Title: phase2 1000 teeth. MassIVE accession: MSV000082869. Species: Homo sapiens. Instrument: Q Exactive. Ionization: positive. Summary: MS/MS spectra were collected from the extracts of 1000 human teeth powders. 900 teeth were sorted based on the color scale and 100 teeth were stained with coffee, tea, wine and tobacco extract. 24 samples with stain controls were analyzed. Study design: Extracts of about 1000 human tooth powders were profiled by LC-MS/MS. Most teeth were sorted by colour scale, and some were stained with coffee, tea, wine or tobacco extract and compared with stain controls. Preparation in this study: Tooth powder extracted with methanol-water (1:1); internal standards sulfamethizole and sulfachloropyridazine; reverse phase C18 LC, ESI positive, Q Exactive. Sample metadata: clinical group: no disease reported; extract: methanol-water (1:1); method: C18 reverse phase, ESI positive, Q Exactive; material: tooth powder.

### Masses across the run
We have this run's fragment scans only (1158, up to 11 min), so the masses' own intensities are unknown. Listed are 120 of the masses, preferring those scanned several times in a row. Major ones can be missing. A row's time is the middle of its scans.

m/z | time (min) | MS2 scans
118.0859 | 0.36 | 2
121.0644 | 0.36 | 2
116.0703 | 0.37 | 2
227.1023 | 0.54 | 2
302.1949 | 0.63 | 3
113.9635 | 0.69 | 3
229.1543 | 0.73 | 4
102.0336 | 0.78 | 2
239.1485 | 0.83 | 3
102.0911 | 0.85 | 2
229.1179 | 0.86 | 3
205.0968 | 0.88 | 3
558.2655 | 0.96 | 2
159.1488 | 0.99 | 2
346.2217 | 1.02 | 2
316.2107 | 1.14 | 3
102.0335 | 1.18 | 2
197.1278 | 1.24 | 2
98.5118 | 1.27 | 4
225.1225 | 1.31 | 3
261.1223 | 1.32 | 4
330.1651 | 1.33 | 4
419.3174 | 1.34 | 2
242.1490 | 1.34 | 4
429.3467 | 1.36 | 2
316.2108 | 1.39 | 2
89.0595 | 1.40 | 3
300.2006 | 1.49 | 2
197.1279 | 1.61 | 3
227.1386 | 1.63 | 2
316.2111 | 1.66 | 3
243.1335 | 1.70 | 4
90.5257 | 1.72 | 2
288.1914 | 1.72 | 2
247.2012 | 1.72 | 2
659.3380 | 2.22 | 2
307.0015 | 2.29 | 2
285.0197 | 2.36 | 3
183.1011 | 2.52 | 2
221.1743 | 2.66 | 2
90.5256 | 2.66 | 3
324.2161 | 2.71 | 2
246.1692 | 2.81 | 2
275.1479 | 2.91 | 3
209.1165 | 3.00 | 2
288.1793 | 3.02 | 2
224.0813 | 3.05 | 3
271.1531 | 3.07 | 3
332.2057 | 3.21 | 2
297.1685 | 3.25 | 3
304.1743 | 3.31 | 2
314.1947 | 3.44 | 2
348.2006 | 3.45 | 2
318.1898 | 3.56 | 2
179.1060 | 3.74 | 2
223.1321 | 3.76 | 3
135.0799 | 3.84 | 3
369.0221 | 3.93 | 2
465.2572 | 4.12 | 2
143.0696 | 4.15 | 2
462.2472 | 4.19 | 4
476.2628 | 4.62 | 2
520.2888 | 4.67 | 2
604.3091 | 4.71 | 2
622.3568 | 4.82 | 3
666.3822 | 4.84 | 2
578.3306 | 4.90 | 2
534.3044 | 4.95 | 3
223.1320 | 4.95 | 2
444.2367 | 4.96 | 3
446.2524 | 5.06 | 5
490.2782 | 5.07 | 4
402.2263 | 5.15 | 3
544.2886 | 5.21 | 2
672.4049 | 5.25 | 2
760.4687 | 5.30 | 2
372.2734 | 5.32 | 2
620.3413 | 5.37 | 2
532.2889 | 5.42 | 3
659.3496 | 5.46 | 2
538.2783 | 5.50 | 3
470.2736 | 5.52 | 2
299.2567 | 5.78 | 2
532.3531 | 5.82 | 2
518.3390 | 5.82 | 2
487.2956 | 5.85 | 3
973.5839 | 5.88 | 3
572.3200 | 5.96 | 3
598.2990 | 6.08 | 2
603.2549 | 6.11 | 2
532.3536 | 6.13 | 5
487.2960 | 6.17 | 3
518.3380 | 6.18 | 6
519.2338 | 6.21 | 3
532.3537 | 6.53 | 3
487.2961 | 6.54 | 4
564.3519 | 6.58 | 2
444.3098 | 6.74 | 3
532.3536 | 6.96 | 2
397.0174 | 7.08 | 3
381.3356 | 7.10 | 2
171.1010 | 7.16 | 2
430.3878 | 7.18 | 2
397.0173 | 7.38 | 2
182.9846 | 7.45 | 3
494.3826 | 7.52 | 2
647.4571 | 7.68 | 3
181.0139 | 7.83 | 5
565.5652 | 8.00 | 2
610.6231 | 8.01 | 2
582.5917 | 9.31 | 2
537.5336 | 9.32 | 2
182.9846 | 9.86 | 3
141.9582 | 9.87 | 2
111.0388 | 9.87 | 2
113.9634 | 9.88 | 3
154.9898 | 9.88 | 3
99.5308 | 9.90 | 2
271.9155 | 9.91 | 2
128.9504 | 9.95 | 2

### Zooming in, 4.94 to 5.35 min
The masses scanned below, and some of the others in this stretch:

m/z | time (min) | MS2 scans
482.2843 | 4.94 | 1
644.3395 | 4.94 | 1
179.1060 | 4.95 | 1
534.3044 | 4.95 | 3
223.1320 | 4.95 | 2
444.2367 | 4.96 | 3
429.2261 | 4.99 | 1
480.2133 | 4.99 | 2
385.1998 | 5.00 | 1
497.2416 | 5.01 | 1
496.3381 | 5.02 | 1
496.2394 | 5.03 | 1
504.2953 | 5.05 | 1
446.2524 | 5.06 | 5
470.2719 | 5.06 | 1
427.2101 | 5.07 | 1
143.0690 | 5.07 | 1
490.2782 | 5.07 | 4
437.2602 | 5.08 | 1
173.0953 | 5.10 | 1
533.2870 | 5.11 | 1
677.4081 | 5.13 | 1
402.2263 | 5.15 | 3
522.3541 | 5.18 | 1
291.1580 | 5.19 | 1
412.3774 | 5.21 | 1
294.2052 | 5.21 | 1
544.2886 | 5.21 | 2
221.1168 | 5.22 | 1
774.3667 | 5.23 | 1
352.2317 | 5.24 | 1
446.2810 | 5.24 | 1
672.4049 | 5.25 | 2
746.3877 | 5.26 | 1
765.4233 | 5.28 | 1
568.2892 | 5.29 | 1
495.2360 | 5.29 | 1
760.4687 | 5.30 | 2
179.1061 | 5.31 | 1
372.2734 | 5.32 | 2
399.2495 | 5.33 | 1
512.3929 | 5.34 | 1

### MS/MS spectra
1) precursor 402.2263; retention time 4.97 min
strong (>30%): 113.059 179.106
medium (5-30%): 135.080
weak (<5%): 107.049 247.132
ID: C23H32NO5+; most likely C23H28O5 as [M+NH4]+. No structure assigned. Likely class: Benzene and substituted derivatives.
Chance of each structure for C23H28O5 [M+NH4]+: C=C(C)C(=O)OCCOc1ccc(C(C)(C)c2ccc(OCCO)cc2)cc1 (in silico), p=0.20; something else, p=0.80
Fragment ions: 179.106 C11H15O2+; 135.080 C9H11O+; 113.059 C6H9O2+

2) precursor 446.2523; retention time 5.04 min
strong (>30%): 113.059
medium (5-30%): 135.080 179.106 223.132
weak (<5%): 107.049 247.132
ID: C25H36NO6+; most likely C25H32O6 as [M+NH4]+. No structure assigned. Likely class: Benzene and substituted derivatives.
Chance of each structure for C25H32O6 [M+NH4]+: C=C(C)C(=O)OCCOCCOc1ccc(C(C)(C)c2ccc(OCCO)cc2)cc1, p=0.46; something else, p=0.54
Fragment ions: 247.132 C15H19O3+; 223.132 C13H19O3+; 179.106 C11H15O2+; 135.080 C9H11O+; 113.059 C6H9O2+

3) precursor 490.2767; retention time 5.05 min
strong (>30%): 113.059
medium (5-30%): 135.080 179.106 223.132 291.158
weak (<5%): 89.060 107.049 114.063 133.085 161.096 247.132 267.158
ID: C27H40NO7+; most likely C27H36O7 as [M+NH4]+. No structure assigned.
Fragment ions: 291.158 C17H23O4+; 267.158 C15H23O4+; 247.132 C15H19O3+; 223.132 C13H19O3+; 179.106 C11H15O2+; 135.080 C9H11O+; 113.059 C6H9O2+

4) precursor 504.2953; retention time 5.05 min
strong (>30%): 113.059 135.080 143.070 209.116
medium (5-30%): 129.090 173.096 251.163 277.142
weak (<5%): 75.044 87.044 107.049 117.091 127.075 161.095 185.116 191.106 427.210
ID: C28H42NO7+; most likely C28H38O7 as [M+NH4]+. No structure assigned. Likely class: Benzene and substituted derivatives.
Chance of each structure for C28H38O7 [M+NH4]+: C=C(C)C(=O)OCC(O)COc1ccc(C(C)(C)c2ccc(OCC(O)COC(C)C)cc2)cc1 (in silico), p=0.20; something else, p=0.80
Fragment ions: 277.142 C16H21O4+; 251.163 C15H23O3+; 209.116 C12H17O3+; 191.106 C12H15O2+; 173.096 C12H13O+; 143.070 C7H11O3+; 135.080 C9H11O+; 129.090 C7H13O2+; 113.059 C6H9O2+; 87.044 C4H7O2+

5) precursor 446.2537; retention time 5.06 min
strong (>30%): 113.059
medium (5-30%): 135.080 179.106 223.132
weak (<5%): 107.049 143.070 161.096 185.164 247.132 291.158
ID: C25H36NO6+; most likely C25H32O6 as [M+NH4]+. No structure assigned. Likely class: Benzene and substituted derivatives.
Chance of each structure for C25H32O6 [M+NH4]+: C=C(C)C(=O)OCCOCCOc1ccc(C(C)(C)c2ccc(OCCO)cc2)cc1, p=0.46; something else, p=0.54
Fragment ions: 223.132 C13H19O3+; 179.106 C11H15O2+; 135.080 C9H11O+; 113.059 C6H9O2+

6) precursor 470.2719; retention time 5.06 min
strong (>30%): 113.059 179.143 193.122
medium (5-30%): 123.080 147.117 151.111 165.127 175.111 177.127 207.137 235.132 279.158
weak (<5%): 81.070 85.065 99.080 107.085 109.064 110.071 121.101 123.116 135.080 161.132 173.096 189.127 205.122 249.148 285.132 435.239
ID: C24H40NO8+; most likely C24H36O8 as [M+NH4]+. No structure assigned.
Fragment ions: 279.158 C16H23O4+; 235.132 C14H19O3+; 207.137 C13H19O2+; 193.122 C12H17O2+; 179.143 C12H19O+; 177.127 C12H17O+; 175.111 C12H15O+; 165.127 C11H17O+; 151.111 C10H15O+; 147.117 C11H15+; 135.080 C9H11O+; 123.080 C8H11O+; 121.101 C9H13+; 113.059 C6H9O2+; 107.085 C8H11+

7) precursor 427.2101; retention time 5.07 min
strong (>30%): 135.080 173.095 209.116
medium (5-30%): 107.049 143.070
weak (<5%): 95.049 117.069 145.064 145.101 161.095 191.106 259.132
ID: The ion is C25H31O6+. Likely class: Benzene and substituted derivatives.
Fragment ions: 209.116 C12H17O3+; 191.106 C12H15O2+; 173.095 C12H13O+; 143.070 C7H11O3+; 135.080 C9H11O+; 107.049 C7H7O+

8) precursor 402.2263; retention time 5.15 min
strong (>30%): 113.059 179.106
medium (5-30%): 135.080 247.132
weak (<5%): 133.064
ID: C23H32NO5+; most likely C23H28O5 as [M+NH4]+. No structure assigned. Likely class: Benzene and substituted derivatives.
Chance of each structure for C23H28O5 [M+NH4]+: C=C(C)C(=O)OCCOc1ccc(C(C)(C)c2ccc(OCCO)cc2)cc1 (in silico), p=0.20; something else, p=0.80
Fragment ions: 247.132 C15H19O3+; 179.106 C11H15O2+; 135.080 C9H11O+; 133.064 C9H9O+; 113.059 C6H9O2+

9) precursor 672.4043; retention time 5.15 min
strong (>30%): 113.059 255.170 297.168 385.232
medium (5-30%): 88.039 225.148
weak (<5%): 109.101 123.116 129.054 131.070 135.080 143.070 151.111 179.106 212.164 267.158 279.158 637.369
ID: Best ion formula, uncertain: C33H58N3O11+.
Fragment ions: 385.232 C19H33N2O6+; 297.168 C16H25O5+; 267.158 C15H23O4+; 255.170 C13H23N2O3+; 225.148 C13H21O3+; 179.106 C11H15O2+; 123.116 C9H15+; 113.059 C6H9O2+; 88.039 C3H6NO2+

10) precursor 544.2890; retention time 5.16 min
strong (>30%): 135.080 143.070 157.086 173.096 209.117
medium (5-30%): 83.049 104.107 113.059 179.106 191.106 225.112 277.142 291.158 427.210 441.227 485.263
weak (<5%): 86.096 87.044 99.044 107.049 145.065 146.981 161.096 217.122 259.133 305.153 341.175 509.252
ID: C30H42NO8+; most likely C30H38O8 as [M+NH4]+. No structure assigned.
Chance of each structure for C30H38O8 [M+NH4]+: C=C(C)C(=O)OCC(O)COc1ccc(C(C)(C)c2ccc(OCC(O)COC(=O)C(=C)CC)cc2)cc1 (in silico), p=0.13; something else, p=0.87
Fragment ions: 441.227 C26H33O6+; 427.210 C25H31O6+; 291.158 C17H23O4+; 277.142 C16H21O4+; 225.112 C12H17O4+; 209.117 C12H17O3+; 191.106 C12H15O2+; 179.106 C11H15O2+; 173.096 C12H13O+; 157.086 C8H13O3+; 143.070 C7H11O3+; 135.080 C9H11O+; 113.059 C6H9O2+; 83.049 C5H7O+

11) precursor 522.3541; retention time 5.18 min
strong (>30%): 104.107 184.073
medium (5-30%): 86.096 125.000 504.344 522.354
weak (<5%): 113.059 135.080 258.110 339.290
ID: [M+H]+ of LPC 18:1, C26H52NO7P (rule-based lipid annotation). Double-bond position and branching are not determined.
Fragment ions: 522.354 precursor; 504.344 C26H51NO6P+; 184.073 C5H15NO4P+; 125.000 C2H6O4P+; 104.107 C5H14NO+; 86.096 C5H12N+

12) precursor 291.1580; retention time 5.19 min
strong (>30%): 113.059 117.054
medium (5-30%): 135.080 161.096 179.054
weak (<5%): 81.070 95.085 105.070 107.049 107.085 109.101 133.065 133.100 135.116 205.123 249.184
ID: Best ion formula, uncertain: C17H23O4+. Possibly formed in the source.
Fragment ions: 161.096 C11H13O+; 135.080 C9H11O+; 117.054 C5H9O3+; 113.059 C6H9O2+

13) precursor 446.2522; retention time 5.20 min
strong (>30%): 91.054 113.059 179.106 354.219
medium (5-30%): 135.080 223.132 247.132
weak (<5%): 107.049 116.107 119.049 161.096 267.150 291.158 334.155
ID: C25H36NO6+; most likely C25H32O6 as [M+NH4]+. No structure assigned. Likely class: Benzene and substituted derivatives.
Chance of each structure for C25H32O6 [M+NH4]+: C=C(C)C(=O)OCCOCCOc1ccc(C(C)(C)c2ccc(OCCO)cc2)cc1, p=0.46; something else, p=0.54
Fragment ions: 354.219 C23H30O3+•; 247.132 C15H19O3+; 223.132 C13H19O3+; 179.106 C11H15O2+; 135.080 C9H11O+; 113.059 C6H9O2+; 91.054 C7H7+

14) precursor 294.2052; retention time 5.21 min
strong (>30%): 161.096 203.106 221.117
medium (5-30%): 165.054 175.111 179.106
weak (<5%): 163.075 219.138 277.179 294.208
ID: The ion is C17H28NO3+. Likely class: Benzene and substituted derivatives.
Fragment ions: 294.208 precursor; 221.117 C13H17O3+; 179.106 C11H15O2+; 175.111 C12H15O+; 165.054 C9H9O3+; 161.096 C11H13O+

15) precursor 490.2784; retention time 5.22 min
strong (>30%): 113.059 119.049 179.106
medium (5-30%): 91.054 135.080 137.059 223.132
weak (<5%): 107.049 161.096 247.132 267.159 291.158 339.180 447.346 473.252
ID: C27H40NO7+; most likely C27H36O7 as [M+NH4]+. No structure assigned. Likely class: Benzene and substituted derivatives.
Fragment ions: 223.132 C13H19O3+; 179.106 C11H15O2+; 137.059 C8H9O2+; 135.080 C9H11O+; 119.049 C8H7O+; 113.059 C6H9O2+; 91.054 C7H7+

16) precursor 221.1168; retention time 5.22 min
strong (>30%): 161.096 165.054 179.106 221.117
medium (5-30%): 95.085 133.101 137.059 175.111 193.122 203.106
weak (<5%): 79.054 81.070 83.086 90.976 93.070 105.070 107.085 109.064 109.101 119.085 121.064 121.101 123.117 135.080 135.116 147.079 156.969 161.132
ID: The ion is C13H17O3+.
Fragment ions: 221.117 precursor; 203.106 C13H15O2+; 193.122 C12H17O2+; 179.106 C11H15O2+; 175.111 C12H15O+; 165.054 C9H9O3+; 161.096 C11H13O+; 137.059 C8H9O2+; 133.101 C10H13+; 119.085 C9H11+; 95.085 C7H11+; 81.070 C6H9+

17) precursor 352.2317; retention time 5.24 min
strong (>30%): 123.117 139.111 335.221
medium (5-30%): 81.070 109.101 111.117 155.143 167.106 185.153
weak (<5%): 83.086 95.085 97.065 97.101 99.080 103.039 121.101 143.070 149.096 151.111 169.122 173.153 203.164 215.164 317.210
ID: Best ion formula, uncertain: C16H34NO7+. The call may need more than this one scan.
Fragment ions: 185.153 C11H21O2+; 167.106 C10H15O2+; 155.143 C10H19O+; 139.111 C9H15O+; 123.117 C9H15+; 121.101 C9H13+; 111.117 C8H15+; 109.101 C8H13+; 81.070 C6H9+

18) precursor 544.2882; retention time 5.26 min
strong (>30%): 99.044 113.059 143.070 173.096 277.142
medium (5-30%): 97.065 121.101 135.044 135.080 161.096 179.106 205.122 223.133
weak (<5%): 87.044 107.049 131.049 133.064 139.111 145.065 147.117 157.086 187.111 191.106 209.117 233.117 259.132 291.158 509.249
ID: C30H42NO8+; most likely C30H38O8 as [M+NH4]+. No structure assigned.
Chance of each structure for C30H38O8 [M+NH4]+: C=C(C)C(=O)OCC(O)COc1ccc(C(C)(C)c2ccc(OCC(COC(=O)C(=C)C)OC)cc2)cc1 (in silico), p=0.09; C=C(C)C(=O)OCC(O)COc1ccc(C(C)(C)c2ccc(OCC(COC)OC(=O)C(=C)C)cc2)cc1 (in silico), p=0.06; C=C(C)C(=O)OCC(O)COc1ccc(C(C)(C)c2ccc(OCC(O)COC(=O)C(=C)C)cc2C)cc1, p=0.05; something else, p=0.80
Fragment ions: 277.142 C16H21O4+; 233.117 C14H17O3+; 223.133 C13H19O3+; 205.122 C13H17O2+; 179.106 C11H15O2+; 173.096 C12H13O+; 161.096 C11H13O+; 157.086 C8H13O3+; 143.070 C7H11O3+; 135.080 C9H11O+; 135.044 C8H7O2+; 121.101 C9H13+; 113.059 C6H9O2+; 99.044 C5H7O2+; 97.065 C6H9O+

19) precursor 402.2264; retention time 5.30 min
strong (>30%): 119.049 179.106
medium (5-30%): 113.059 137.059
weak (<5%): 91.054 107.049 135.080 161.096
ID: The ion is C23H32NO5+.
Fragment ions: 179.106 C11H15O2+; 137.059 C8H9O2+; 119.049 C8H7O+; 113.059 C6H9O2+; 91.054 C7H7+

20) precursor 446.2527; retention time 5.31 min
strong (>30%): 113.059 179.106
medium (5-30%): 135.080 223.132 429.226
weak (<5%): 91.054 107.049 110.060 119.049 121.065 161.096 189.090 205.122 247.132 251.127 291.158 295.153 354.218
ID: The ion is C25H36NO6+. Likely class: Benzene and substituted derivatives.
Fragment ions: 429.226 C25H33O6+; 247.132 C15H19O3+; 223.132 C13H19O3+; 179.106 C11H15O2+; 135.080 C9H11O+; 119.049 C8H7O+; 113.059 C6H9O2+

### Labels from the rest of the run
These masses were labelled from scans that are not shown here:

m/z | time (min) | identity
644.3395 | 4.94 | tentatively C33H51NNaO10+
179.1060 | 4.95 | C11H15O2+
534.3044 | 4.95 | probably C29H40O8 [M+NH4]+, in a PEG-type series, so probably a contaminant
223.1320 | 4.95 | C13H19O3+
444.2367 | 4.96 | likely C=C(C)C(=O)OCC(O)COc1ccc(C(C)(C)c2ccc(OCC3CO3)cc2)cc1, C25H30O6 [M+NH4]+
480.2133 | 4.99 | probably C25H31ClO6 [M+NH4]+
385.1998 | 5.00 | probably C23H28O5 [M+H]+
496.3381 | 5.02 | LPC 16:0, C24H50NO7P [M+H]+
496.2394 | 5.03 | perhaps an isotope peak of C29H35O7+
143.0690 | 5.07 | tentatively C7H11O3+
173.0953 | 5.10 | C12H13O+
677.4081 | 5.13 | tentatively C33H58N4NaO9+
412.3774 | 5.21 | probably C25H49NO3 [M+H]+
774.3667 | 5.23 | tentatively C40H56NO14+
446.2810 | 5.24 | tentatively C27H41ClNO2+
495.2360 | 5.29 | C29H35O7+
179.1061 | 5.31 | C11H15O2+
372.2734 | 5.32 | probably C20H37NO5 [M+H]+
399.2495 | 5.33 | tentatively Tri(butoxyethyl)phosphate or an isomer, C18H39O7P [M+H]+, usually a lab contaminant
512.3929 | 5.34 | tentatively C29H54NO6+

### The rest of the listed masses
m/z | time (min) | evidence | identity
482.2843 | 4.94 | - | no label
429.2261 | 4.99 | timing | probably [M+H]+ of the molecule that gives 446.2524 (C25H32O6), in a PEG-type series, so probably a contaminant
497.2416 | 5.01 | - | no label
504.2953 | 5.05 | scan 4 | probably C28H38O7 [M+NH4]+
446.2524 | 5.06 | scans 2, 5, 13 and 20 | probably C25H32O6 [M+NH4]+, in a PEG-type series, so probably a contaminant
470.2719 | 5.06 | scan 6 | probably C24H36O8 [M+NH4]+
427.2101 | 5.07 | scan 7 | C25H31O6+
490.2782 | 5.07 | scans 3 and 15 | probably C27H36O7 [M+NH4]+, in a PEG-type series, so probably a contaminant
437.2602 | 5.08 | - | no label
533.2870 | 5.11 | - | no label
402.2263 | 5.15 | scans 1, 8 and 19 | probably C23H28O5 [M+NH4]+, in a PEG-type series, so probably a contaminant
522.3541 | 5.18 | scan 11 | LPC 18:1, C26H52NO7P [M+H]+
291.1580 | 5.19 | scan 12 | tentatively C17H23O4+
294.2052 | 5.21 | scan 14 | C17H28NO3+
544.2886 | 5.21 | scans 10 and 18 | probably C30H38O8 [M+NH4]+
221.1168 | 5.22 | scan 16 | C13H17O3+
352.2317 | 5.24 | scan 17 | tentatively C16H34NO7+
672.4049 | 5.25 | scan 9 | tentatively C33H58N3O11+
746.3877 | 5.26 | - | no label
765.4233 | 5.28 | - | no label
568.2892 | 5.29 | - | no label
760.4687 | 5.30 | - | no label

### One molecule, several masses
- At 5.06 min, 2 masses probably come from one molecule, C25H32O6, in a PEG-type series, so probably a contaminant: 446.2524 [M+NH4]+ and 429.2261 [M+H]+.